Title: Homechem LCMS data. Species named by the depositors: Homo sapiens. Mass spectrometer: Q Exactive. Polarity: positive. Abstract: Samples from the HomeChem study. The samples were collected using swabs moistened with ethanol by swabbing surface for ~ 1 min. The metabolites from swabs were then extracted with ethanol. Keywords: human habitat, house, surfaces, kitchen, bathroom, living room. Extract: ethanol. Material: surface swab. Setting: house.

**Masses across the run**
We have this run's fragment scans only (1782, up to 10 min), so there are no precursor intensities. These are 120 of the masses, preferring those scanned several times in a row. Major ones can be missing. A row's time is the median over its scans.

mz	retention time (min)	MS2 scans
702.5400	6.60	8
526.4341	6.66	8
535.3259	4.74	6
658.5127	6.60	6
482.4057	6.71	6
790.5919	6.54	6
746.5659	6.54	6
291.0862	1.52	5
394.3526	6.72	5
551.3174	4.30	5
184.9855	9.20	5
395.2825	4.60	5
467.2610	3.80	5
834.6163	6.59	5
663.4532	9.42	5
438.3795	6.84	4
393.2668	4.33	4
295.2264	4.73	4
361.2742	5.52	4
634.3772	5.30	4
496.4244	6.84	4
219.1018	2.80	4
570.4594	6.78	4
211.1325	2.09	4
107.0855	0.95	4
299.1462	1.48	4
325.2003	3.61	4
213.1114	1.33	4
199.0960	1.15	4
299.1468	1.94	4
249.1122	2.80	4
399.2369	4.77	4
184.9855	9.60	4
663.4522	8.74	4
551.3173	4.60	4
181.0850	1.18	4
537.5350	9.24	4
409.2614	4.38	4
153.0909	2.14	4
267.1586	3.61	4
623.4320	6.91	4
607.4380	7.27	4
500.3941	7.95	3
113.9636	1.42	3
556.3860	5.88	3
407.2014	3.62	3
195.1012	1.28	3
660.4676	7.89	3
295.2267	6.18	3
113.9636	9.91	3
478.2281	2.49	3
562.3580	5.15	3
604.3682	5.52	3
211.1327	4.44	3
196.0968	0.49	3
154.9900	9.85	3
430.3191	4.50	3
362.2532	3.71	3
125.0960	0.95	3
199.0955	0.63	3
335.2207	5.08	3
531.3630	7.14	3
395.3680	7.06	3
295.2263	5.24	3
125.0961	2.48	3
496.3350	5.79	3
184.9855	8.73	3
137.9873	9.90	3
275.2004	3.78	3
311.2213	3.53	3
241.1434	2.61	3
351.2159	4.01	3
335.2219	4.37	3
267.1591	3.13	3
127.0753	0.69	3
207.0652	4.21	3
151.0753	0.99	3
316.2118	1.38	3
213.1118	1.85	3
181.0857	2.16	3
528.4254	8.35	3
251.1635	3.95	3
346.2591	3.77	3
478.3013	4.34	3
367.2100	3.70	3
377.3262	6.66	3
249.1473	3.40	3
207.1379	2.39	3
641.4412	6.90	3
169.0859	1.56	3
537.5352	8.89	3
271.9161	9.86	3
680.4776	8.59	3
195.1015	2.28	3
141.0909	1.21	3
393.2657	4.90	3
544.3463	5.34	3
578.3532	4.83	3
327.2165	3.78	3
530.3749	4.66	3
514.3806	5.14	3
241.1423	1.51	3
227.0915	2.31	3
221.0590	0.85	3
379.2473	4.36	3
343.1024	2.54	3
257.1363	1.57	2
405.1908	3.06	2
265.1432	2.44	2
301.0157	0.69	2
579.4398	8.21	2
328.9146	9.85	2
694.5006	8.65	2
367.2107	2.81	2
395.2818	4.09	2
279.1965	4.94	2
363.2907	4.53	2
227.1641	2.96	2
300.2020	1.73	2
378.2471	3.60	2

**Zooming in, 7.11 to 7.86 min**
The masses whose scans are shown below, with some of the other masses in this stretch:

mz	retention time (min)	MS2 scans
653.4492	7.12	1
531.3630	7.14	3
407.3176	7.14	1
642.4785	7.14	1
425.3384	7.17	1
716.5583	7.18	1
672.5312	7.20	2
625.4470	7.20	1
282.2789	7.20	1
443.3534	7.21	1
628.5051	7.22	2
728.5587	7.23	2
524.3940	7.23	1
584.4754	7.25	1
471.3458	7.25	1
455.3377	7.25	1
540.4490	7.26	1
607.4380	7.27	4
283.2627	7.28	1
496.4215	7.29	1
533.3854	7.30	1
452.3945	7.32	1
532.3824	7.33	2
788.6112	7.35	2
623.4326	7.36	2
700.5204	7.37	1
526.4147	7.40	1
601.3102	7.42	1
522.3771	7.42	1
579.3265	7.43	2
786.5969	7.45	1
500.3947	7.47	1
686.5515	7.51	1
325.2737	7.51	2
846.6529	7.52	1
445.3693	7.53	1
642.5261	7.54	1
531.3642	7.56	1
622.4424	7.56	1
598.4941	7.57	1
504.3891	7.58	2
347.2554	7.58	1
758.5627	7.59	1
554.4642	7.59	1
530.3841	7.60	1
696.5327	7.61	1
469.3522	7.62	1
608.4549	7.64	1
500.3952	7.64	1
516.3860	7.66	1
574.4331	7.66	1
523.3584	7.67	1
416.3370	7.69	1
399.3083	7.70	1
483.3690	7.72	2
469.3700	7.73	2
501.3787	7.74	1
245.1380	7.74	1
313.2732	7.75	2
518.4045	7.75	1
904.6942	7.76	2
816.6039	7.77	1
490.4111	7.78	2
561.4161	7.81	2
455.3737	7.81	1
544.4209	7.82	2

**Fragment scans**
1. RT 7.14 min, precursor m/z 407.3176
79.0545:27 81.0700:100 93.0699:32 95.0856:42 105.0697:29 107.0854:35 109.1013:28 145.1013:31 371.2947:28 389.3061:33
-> Formula C25H42O4, ion [M+H]+. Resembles Methyl Deoxycholate (COC(=O)CCC(C)C1CCC2C3CCC4CC(O)CCC4(C)C3CC(O)C12C) but not peak for peak; possibly an isomer. (Steroids and steroid derivatives).
Annotated peaks:
- 79.0545 = C6H7+
- 81.0700 = C6H9+
- 93.0699 = C7H9+
- 95.0856 = C7H11+
- 105.0697 = C8H9+
- 107.0854 = C8H11+
- 109.1013 = C8H13+
- 145.1013 = C11H13+

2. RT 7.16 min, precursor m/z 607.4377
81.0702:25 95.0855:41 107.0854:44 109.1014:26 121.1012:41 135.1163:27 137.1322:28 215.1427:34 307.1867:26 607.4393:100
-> Ranked ion formulas (unconfirmed): C39H59O5+ 0.10. By mass alone: 137.1322 C10H17+, 135.1163 C10H15+, 109.1014 C8H13+, 107.0854 C8H11+, 95.0855 C7H11+, 81.0702 C6H9+.

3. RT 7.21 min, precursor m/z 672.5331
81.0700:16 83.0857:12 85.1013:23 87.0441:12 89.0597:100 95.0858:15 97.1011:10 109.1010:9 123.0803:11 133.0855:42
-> By mass alone: 109.1010 C8H13+, 97.1011 C7H13+, 95.0858 C7H11+, 89.0597 C4H9O2+, 87.0441 C4H7O2+, 85.1013 C6H13+, 83.0857 C6H11+, 81.0700 C6H9+.

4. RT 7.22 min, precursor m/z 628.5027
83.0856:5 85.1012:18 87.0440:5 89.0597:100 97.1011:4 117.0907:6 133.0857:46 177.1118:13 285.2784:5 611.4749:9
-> Tentatively CCCCCCCCCCCCCCOCCOCCOCCOCCOCCOCCOCCOCCOCCO or a related isomer (C32H66O10, [M+NH4]+). Class: Organooxygen compounds.
Annotated peaks:
- 83.0856 = C6H11+
- 85.1012 = C6H13+
- 87.0440 = C4H7O2+
- 89.0597 = C4H9O2+
- 97.1011 = C7H13+
- 117.0907 = C6H13O2+
- 177.1118 = C8H17O4+
- 285.2784 = C18H37O2+
- 611.4749 = C32H67O10+ loss of NH3

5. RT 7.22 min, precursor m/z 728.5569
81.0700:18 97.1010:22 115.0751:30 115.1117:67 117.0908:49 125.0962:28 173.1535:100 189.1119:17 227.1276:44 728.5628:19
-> Ranked ion formulas (unconfirmed): C41H79NO7P+ 0.58. The first would be C41H78NO7P as [M+H]+. If C41H79NO7P+: fragments: 227.1276 C12H19O4+, 189.1119 C9H17O4+, 173.1535 C10H21O2+, 117.0908 C6H13O2+, 115.1117 C7H15O+, 115.0751 C6H11O2+, 97.1010 C7H13+, 81.0700 C6H9+.

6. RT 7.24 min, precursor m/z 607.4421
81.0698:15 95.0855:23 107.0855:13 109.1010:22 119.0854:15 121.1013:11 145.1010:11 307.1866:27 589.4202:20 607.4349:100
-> By mass alone: 145.1010 C11H13+, 119.0854 C9H11+, 109.1010 C8H13+, 107.0855 C8H11+, 95.0855 C7H11+, 81.0698 C6H9+.

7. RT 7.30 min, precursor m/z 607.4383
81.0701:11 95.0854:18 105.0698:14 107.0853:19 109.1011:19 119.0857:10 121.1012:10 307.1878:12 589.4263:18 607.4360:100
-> Tentative composition C39H59O5+. A better scan would help confirm this.
Annotated peaks:
- 81.0701 = C6H9+
- 95.0854 = C7H11+
- 105.0698 = C8H9+
- 107.0853 = C8H11+
- 109.1011 = C8H13+
- 119.0857 = C9H11+
- 589.4263 = C39H57O4+ loss of H2O
- 607.4360 = C39H59O5+ (precursor)

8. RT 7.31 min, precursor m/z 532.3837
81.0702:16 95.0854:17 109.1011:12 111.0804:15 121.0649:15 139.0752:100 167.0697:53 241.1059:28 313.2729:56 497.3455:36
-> Tentative composition C28H54NO8+.
Annotated peaks:
- 81.0702 = C6H9+
- 95.0854 = C7H11+
- 109.1011 = C8H13+
- 111.0804 = C7H11O+
- 121.0649 = C8H9O+
- 139.0752 = C8H11O2+
- 167.0697 = C9H11O3+
- 241.1059 = C12H17O5+
- 313.2729 = C19H37O3+
- 497.3455 = C28H49O7+ loss of H2O + NH3

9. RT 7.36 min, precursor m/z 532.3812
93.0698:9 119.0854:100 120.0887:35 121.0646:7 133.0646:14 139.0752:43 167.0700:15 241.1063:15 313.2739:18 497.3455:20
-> Ion C28H54NO8+, likely [M+NH4]+ of C28H50O8; structure open.
Annotated peaks:
- 93.0698 = C7H9+
- 119.0854 = C9H11+
- 121.0646 = C8H9O+
- 133.0646 = C9H9O+
- 139.0752 = C8H11O2+
- 167.0700 = C9H11O3+
- 241.1063 = C12H17O5+
- 313.2739 = C19H37O3+
- 497.3455 = C28H49O7+ loss of H2O + NH3

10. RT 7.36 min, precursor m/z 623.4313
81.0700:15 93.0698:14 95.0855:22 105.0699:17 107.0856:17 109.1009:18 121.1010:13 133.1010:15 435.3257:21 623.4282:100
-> Tentative composition C39H59O6+.
Annotated peaks:
- 81.0700 = C6H9+
- 93.0698 = C7H9+
- 95.0855 = C7H11+
- 105.0699 = C8H9+
- 107.0856 = C8H11+
- 109.1009 = C8H13+
- 435.3257 = C30H43O2+
- 623.4282 = C39H59O6+ (precursor)

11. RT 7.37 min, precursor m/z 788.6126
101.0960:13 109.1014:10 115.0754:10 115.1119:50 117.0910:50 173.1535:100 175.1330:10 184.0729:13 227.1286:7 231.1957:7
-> Ion C40H86NO13+, likely [M+NH4]+ of C40H82O13; structure open. A better scan would help confirm this.
Annotated peaks:
- 101.0960 = C6H13O+
- 109.1014 = C8H13+
- 115.0754 = C6H11O2+
- 115.1119 = C7H15O+
- 117.0910 = C6H13O2+
- 173.1535 = C10H21O2+
- 175.1330 = C9H19O3+
- 227.1286 = C12H19O4+
- 231.1957 = C13H27O3+
Chance of each structure for C40H82O13 [M+NH4]+:
- CCCCCCCCCCCCCCCCOCCOCCOCCOCCOCCOCCOCCOCCOCCOCCOCCOCCO (28%)
- CCCCCCCCC(CCCCCC)COCCOCCOCCOCCOCCOCCOCCOCCOCCOCCOCCOCCO (4%)
- CCCCCCCCCCCCC(CC)COCCOCCOCCOCCOCCOCCOCCOCCOCCOCCOCCOCCO (3%)
- other (65%)

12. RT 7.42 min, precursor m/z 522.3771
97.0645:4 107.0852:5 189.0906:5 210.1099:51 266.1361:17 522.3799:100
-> Ranked ion formulas (unconfirmed): C28H53NNaO6+ 0.09. By mass alone: 107.0852 C8H11+, 97.0645 C6H9O+.

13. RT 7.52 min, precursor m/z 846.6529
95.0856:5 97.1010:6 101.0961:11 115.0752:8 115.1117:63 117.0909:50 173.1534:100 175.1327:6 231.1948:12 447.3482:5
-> Ion C43H92NO14+, likely [M+NH4]+ of C43H88O14; structure open. Class: Organooxygen compounds.
Annotated peaks:
- 95.0856 = C7H11+
- 97.1010 = C7H13+
- 101.0961 = C6H13O+
- 115.0752 = C6H11O2+
- 115.1117 = C7H15O+
- 117.0909 = C6H13O2+
- 173.1534 = C10H21O2+
- 175.1327 = C9H19O3+
- 231.1948 = C13H27O3+
- 447.3482 = C28H47O4+
Chance of each structure for C43H88O14 [M+NH4]+:
- CCCCOCC(C)OCC(C)OCC(C)OCC(C)OCC(C)OCC(C)OCC(C)OCC(C)OCC(C)OCC(C)OCC(C)OCC(C)OCC(C)O (in silico) (17%)
- CCCCOC(C)COC(C)COC(C)COC(C)COC(C)COC(C)COC(C)COC(C)COC(C)COC(C)COC(C)COC(C)COC(C)CO (9%)
- other (74%)

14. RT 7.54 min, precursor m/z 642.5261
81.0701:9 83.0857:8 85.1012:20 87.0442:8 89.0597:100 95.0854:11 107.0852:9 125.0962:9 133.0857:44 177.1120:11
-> By mass alone: 107.0852 C8H11+, 95.0854 C7H11+, 89.0597 C4H9O2+, 87.0442 C4H7O2+, 85.1012 C6H13+, 83.0857 C6H11+, 81.0701 C6H9+.

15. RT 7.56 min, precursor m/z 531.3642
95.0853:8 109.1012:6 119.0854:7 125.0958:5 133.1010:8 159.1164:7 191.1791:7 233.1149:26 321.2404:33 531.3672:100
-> By mass alone: 159.1164 C12H15+, 119.0854 C9H11+, 109.1012 C8H13+, 95.0853 C7H11+.

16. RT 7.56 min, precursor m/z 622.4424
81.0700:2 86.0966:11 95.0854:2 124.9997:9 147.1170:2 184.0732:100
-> PC 24:0, C32H64NO8P, [M+H]+; phosphatidylcholine by its class-specific fragments.
Annotated peaks:
- 86.0966 = C5H12N+
- 124.9997 = C2H6O4P+
- 184.0732 = C5H15NO4P+

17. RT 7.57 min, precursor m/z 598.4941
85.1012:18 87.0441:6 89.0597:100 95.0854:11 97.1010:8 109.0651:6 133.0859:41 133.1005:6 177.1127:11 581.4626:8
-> By mass alone: 109.0651 C7H9O+, 97.1010 C7H13+, 95.0854 C7H11+, 89.0597 C4H9O2+, 87.0441 C4H7O2+, 85.1012 C6H13+.

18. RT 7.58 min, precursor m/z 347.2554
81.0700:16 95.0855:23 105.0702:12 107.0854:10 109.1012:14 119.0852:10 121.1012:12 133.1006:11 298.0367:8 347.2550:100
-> A weak lead: FA 18:2;O ethyl ester, C20H36O3, [M+Na]+. This ion alone may not settle the call.
Annotated peaks:
- 81.0700 = C6H9+
- 95.0855 = C7H11+
- 105.0702 = C8H9+
- 107.0854 = C8H11+
- 109.1012 = C8H13+
- 119.0852 = C9H11+
- 347.2550 = C20H36NaO3+ (precursor)

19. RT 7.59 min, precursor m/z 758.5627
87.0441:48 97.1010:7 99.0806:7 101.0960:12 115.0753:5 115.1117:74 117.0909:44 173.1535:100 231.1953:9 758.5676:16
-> Tentatively CCCCCCCCCCCCCCCCOCCOCCOCCOCCOCCOCCOCCOCCOCCOCCOCC(=O)O or a related isomer (C38H76O13, [M+NH4]+). A better scan would help confirm this.
Annotated peaks:
- 87.0441 = C4H7O2+
- 97.1010 = C7H13+
- 99.0806 = C6H11O+
- 101.0960 = C6H13O+
- 115.0753 = C6H11O2+
- 115.1117 = C7H15O+
- 117.0909 = C6H13O2+
- 173.1535 = C10H21O2+
- 231.1953 = C13H27O3+
- 758.5676 = C38H80NO13+ (precursor)

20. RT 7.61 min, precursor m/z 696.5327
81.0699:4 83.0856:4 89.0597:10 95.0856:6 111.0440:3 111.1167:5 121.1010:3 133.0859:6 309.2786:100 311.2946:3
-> By mass alone: 95.0856 C7H11+, 89.0597 C4H9O2+.

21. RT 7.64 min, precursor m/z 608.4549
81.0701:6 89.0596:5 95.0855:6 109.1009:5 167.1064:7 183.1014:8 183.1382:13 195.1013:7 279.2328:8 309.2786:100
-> Ranked ion formulas (unconfirmed): C32H66NO7S+ 0.83. If C32H66NO7S+: fragments: 309.2786 C20H37O2+, 279.2328 C18H31O2+, 195.1013 C11H15O3+, 183.1382 C11H19O2+, 183.1014 C10H15O3+, 167.1064 C10H15O2+, 109.1009 C8H13+, 95.0855 C7H11+, 81.0701 C6H9+.

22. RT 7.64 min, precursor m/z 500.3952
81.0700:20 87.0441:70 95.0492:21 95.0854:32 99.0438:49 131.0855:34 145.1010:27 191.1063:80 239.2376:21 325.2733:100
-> Ion C28H54NO6+, likely [M+NH4]+ of C28H50O6; structure open.
Annotated peaks:
- 81.0700 = C6H9+
- 87.0441 = C4H7O2+
- 95.0492 = C6H7O+
- 95.0854 = C7H11+
- 99.0438 = C5H7O2+
- 131.0855 = C10H11+
- 145.1010 = C11H13+
- 191.1063 = C12H15O2+
- 239.2376 = C16H31O+
- 325.2733 = C20H37O3+

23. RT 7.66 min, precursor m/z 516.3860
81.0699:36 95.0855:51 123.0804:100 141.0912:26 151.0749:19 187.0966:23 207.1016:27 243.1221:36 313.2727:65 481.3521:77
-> Tentative composition C28H54NO7+.
Annotated peaks:
- 81.0699 = C6H9+
- 95.0855 = C7H11+
- 141.0912 = C8H13O2+
- 151.0749 = C9H11O2+
- 187.0966 = C9H15O4+
- 207.1016 = C12H15O3+
- 243.1221 = C12H19O5+
- 313.2727 = C19H37O3+
- 481.3521 = C28H49O6+ loss of H2O + NH3

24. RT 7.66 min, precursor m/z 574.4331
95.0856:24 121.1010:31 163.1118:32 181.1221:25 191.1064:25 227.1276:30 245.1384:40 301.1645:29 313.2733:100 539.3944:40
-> Tentative composition C31H60NO8+.
Annotated peaks:
- 95.0856 = C7H11+
- 163.1118 = C11H15O+
- 181.1221 = C11H17O2+
- 191.1064 = C12H15O2+
- 227.1276 = C12H19O4+
- 245.1384 = C12H21O5+
- 301.1645 = C15H25O6+
- 313.2733 = C19H37O3+
- 539.3944 = C31H55O7+ loss of H2O + NH3

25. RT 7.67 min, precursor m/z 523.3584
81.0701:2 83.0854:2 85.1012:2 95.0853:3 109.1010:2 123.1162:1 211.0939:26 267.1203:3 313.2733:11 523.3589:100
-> Tentative composition C28H52NaO7+.
Annotated peaks:
- 81.0701 = C6H9+
- 83.0854 = C6H11+
- 85.1012 = C6H13+
- 95.0853 = C7H11+
- 109.1010 = C8H13+
- 211.0939 = C9H16NaO4+
- 267.1203 = C12H20NaO5+
- 313.2733 = C19H37O3+
- 523.3589 = C28H52NaO7+ (precursor)

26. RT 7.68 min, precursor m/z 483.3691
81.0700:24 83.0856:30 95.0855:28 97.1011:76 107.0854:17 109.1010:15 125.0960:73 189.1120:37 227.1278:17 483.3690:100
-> Comes out with scan 22, and together they fit one molecule, C28H50O6, as [M+NH4]+ there and [M+H]+ here. The ion is then C28H51O6+.
Annotated peaks:
- 81.0700 = C6H9+
- 83.0856 = C6H11+
- 95.0855 = C7H11+
- 97.1011 = C7H13+
- 107.0854 = C8H11+
- 109.1010 = C8H13+
- 189.1120 = C9H17O4+
- 227.1278 = C12H19O4+
- 483.3690 = C28H51O6+ (precursor)

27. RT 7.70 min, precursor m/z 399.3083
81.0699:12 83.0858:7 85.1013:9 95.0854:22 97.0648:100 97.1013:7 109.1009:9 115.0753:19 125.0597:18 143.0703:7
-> Tentative composition C23H43O5+. This ion alone may not settle the call.
Annotated peaks:
- 81.0699 = C6H9+
- 83.0858 = C6H11+
- 85.1013 = C6H13+
- 95.0854 = C7H11+
- 97.0648 = C6H9O+
- 97.1013 = C7H13+
- 109.1009 = C8H13+
- 115.0753 = C6H11O2+
- 125.0597 = C7H9O2+
- 143.0703 = C7H11O3+

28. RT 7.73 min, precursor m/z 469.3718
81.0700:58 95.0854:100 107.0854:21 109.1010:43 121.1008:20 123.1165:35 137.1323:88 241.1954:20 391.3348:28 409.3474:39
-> By mass alone: 137.1323 C10H17+, 123.1165 C9H15+, 109.1010 C8H13+, 107.0854 C8H11+, 95.0854 C7H11+, 81.0700 C6H9+.

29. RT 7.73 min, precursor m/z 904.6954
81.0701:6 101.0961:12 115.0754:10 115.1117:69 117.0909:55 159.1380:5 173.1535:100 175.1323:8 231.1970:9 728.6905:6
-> Tentative composition C46H98NO15+.
Annotated peaks:
- 81.0701 = C6H9+
- 101.0961 = C6H13O+
- 115.0754 = C6H11O2+
- 115.1117 = C7H15O+
- 117.0909 = C6H13O2+
- 159.1380 = C9H19O2+
- 173.1535 = C10H21O2+
- 175.1323 = C9H19O3+
Chance of each structure for C46H94O15 [M+NH4]+:
- CCCCOCC(C)OCC(C)OCC(C)OCC(C)OCC(C)OCC(C)OCC(C)OCC(C)OCC(C)OCC(C)OCC(C)OCC(C)OCC(C)OCC(C)O (43%)
- CCCCOC(C)COC(C)COC(C)COC(C)COC(C)COC(C)COC(C)COC(C)COC(C)COC(C)COC(C)COC(C)COC(C)COC(C)CO (9%)
- other (48%)

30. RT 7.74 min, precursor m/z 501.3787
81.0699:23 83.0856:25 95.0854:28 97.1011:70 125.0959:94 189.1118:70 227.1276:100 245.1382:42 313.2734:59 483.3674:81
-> Tentative composition C28H53O7+.
Annotated peaks:
- 81.0699 = C6H9+
- 83.0856 = C6H11+
- 95.0854 = C7H11+
- 97.1011 = C7H13+
- 189.1118 = C9H17O4+
- 227.1276 = C12H19O4+
- 245.1382 = C12H21O5+
- 313.2734 = C19H37O3+
- 483.3674 = C28H51O6+ loss of H2O

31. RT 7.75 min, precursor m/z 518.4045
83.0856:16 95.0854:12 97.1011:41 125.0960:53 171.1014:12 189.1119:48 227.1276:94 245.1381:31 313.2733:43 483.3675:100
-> Tentative composition C28H56NO7+.
Annotated peaks:
- 83.0856 = C6H11+
- 95.0854 = C7H11+
- 97.1011 = C7H13+
- 171.1014 = C9H15O3+
- 189.1119 = C9H17O4+
- 227.1276 = C12H19O4+
- 245.1381 = C12H21O5+
- 313.2733 = C19H37O3+
- 483.3675 = C28H51O6+ loss of H2O + NH3

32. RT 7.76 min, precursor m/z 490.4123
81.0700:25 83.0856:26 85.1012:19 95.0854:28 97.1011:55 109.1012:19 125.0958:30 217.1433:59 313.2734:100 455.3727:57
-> Tentative composition C27H56NO6+.
Annotated peaks:
- 81.0700 = C6H9+
- 83.0856 = C6H11+
- 85.1012 = C6H13+
- 95.0854 = C7H11+
- 97.1011 = C7H13+
- 109.1012 = C8H13+
- 217.1433 = C11H21O4+
- 313.2734 = C19H37O3+
- 455.3727 = C27H51O5+ loss of H2O + NH3

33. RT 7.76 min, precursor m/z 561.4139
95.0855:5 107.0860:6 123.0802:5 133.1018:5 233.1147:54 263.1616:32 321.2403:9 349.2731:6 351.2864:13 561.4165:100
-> By mass alone: 107.0860 C8H11+, 95.0855 C7H11+.

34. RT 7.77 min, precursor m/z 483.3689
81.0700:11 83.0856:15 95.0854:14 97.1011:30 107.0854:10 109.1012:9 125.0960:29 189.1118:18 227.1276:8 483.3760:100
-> Appears at about the same time as scan 22, and the two masses fit one molecule, C28H50O6, as [M+NH4]+ there and [M+H]+ here. From this scan alone: Ranked ion formulas (unconfirmed): C28H51O6+ 0.75. The first would be C28H50O6 as [M+H]+. If C28H51O6+: fragment formulas: 227.1276 C12H19O4+, 189.1118 C9H17O4+, 109.1012 C8H13+, 107.0854 C8H11+, 97.1011 C7H13+, 95.0854 C7H11+, 83.0856 C6H11+, 81.0700 C6H9+.

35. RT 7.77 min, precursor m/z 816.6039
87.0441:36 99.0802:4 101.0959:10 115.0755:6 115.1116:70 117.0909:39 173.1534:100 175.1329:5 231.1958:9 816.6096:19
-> By mass alone: 173.1534 C10H21O2+, 117.0909 C6H13O2+, 115.1116 C7H15O+, 115.0755 C6H11O2+, 101.0959 C6H13O+, 87.0441 C4H7O2+.

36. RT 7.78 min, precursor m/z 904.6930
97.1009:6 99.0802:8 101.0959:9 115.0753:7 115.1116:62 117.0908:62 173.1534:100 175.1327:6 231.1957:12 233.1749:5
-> Tentative composition C46H98NO15+. Class: Organooxygen compounds.
Annotated peaks:
- 97.1009 = C7H13+
- 99.0802 = C6H11O+
- 101.0959 = C6H13O+
- 115.0753 = C6H11O2+
- 115.1116 = C7H15O+
- 117.0908 = C6H13O2+
- 173.1534 = C10H21O2+
- 175.1327 = C9H19O3+
- 231.1957 = C13H27O3+
- 233.1749 = C12H25O4+
Chance of each structure for C46H94O15 [M+NH4]+:
- CCCCOCC(C)OCC(C)OCC(C)OCC(C)OCC(C)OCC(C)OCC(C)OCC(C)OCC(C)OCC(C)OCC(C)OCC(C)OCC(C)OCC(C)O (43%)
- CCCCOC(C)COC(C)COC(C)COC(C)COC(C)COC(C)COC(C)COC(C)COC(C)COC(C)COC(C)COC(C)COC(C)COC(C)CO (9%)
- other (48%)

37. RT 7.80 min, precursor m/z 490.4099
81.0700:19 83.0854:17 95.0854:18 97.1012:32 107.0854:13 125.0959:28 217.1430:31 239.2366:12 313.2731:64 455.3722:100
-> Tentative composition C27H56NO6+.
Annotated peaks:
- 81.0700 = C6H9+
- 83.0854 = C6H11+
- 95.0854 = C7H11+
- 97.1012 = C7H13+
- 107.0854 = C8H11+
- 217.1430 = C11H21O4+
- 239.2366 = C16H31O+
- 313.2731 = C19H37O3+
- 455.3722 = C27H51O5+ loss of H2O + NH3

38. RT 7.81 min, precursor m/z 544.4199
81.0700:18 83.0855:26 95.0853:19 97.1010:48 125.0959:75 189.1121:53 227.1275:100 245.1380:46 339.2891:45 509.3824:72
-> Tentative composition C30H58NO7+.
Annotated peaks:
- 81.0700 = C6H9+
- 83.0855 = C6H11+
- 95.0853 = C7H11+
- 97.1010 = C7H13+
- 189.1121 = C9H17O4+
- 227.1275 = C12H19O4+
- 245.1380 = C12H21O5+
- 339.2891 = C21H39O3+
- 509.3824 = C30H53O6+ loss of H2O + NH3

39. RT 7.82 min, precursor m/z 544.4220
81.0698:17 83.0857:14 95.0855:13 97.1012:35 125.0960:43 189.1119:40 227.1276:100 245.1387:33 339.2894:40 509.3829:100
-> Tentative composition C30H58NO7+.
Annotated peaks:
- 81.0698 = C6H9+
- 83.0857 = C6H11+
- 95.0855 = C7H11+
- 97.1012 = C7H13+
- 189.1119 = C9H17O4+
- 227.1276 = C12H19O4+
- 245.1387 = C12H21O5+
- 339.2894 = C21H39O3+
- 509.3829 = C30H53O6+ loss of H2O + NH3

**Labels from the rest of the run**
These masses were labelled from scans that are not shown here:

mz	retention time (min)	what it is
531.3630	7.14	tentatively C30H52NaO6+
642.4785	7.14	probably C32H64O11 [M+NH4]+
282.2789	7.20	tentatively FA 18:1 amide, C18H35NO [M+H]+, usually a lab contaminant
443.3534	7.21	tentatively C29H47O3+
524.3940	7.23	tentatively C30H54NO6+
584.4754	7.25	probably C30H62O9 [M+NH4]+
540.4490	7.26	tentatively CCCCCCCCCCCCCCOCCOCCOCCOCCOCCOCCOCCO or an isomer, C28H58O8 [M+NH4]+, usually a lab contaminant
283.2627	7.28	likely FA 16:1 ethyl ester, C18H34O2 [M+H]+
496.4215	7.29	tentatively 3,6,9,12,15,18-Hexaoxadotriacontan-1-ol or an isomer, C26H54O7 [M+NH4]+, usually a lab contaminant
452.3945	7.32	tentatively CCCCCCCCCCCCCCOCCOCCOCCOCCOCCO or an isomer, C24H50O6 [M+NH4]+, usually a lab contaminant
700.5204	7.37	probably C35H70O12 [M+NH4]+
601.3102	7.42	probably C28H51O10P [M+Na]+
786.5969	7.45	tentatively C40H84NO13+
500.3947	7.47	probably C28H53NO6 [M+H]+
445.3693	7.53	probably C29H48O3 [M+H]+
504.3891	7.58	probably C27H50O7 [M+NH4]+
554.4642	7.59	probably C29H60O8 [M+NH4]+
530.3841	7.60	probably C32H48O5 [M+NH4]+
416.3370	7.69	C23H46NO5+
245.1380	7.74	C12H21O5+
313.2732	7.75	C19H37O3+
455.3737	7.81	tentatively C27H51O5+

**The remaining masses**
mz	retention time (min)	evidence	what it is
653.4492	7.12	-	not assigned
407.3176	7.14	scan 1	tentatively Methyl Deoxycholate or an isomer, C25H42O4 [M+H]+
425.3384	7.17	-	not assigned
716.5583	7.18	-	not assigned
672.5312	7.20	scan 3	not assigned
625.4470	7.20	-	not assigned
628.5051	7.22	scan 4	tentatively CCCCCCCCCCCCCCOCCOCCOCCOCCOCCOCCOCCOCCOCCO or an isomer, C32H66O10 [M+NH4]+, usually a lab contaminant
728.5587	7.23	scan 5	not assigned
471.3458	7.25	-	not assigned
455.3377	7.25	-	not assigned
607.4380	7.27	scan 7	tentatively C39H59O5+
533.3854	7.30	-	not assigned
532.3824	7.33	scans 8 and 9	probably C28H50O8 [M+NH4]+
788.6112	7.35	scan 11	probably C40H82O13 [M+NH4]+
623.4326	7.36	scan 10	tentatively C39H59O6+
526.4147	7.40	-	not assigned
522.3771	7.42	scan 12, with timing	probably [M+Na]+ of the molecule that gives 500.3947 (C28H53NO6)
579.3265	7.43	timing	probably [M+H]+ of the molecule that gives 601.3102 (C28H51O10P)
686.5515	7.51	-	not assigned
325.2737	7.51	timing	probably [M+H]+ of the molecule that gives 347.2554 (tentatively FA 18:2;O ethyl ester)
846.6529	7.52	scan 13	probably C43H88O14 [M+NH4]+
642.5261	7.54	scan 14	not assigned
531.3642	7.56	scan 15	not assigned
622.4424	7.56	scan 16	PC 24:0, C32H64NO8P [M+H]+
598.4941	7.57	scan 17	not assigned
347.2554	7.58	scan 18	tentatively FA 18:2;O ethyl ester, C20H36O3 [M+Na]+
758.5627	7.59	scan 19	tentatively CCCCCCCCCCCCCCCCOCCOCCOCCOCCOCCOCCOCCOCCOCCOCCOCC(=O)O or an isomer, C38H76O13 [M+NH4]+, usually a lab contaminant
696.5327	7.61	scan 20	not assigned
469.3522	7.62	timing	probably [M+H-H2O]+ of the molecule that gives 504.3891 (C27H50O7)
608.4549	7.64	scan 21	not assigned
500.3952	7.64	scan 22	probably C28H50O6 [M+NH4]+
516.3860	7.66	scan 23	tentatively C28H54NO7+
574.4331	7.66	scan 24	tentatively C31H60NO8+
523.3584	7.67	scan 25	tentatively C28H52NaO7+
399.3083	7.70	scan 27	tentatively C23H43O5+
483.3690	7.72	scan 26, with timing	probably [M+H]+ of the molecule that gives 500.3952 (C28H50O6)
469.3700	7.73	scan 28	not assigned
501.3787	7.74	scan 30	tentatively C28H53O7+
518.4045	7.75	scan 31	tentatively C28H56NO7+
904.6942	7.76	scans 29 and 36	tentatively C46H98NO15+
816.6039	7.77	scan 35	not assigned
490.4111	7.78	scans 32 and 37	tentatively C27H56NO6+
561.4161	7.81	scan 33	not assigned
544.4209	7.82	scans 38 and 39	tentatively C30H58NO7+

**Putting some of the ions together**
- At 7.42 min, 2 masses probably come from one molecule, C28H51O10P: 601.3102 [M+Na]+ and 579.3265 [M+H]+.
- At 7.47 min, 2 masses probably come from one molecule, C28H53NO6: 500.3947 [M+H]+ and 522.3771 [M+Na]+.
- At 7.58 min, 2 masses probably come from one molecule, C27H50O7: 504.3891 [M+NH4]+ and 469.3522 [M+H-H2O]+.
- At 7.58 min, 2 masses probably come from one molecule, tentatively FA 18:2;O ethyl ester (C20H36O3): 347.2554 [M+Na]+ and 325.2737 [M+H]+.
- At 7.64 min, 2 masses probably come from one molecule, C28H50O6: 500.3952 [M+NH4]+ and 483.3690 [M+H]+.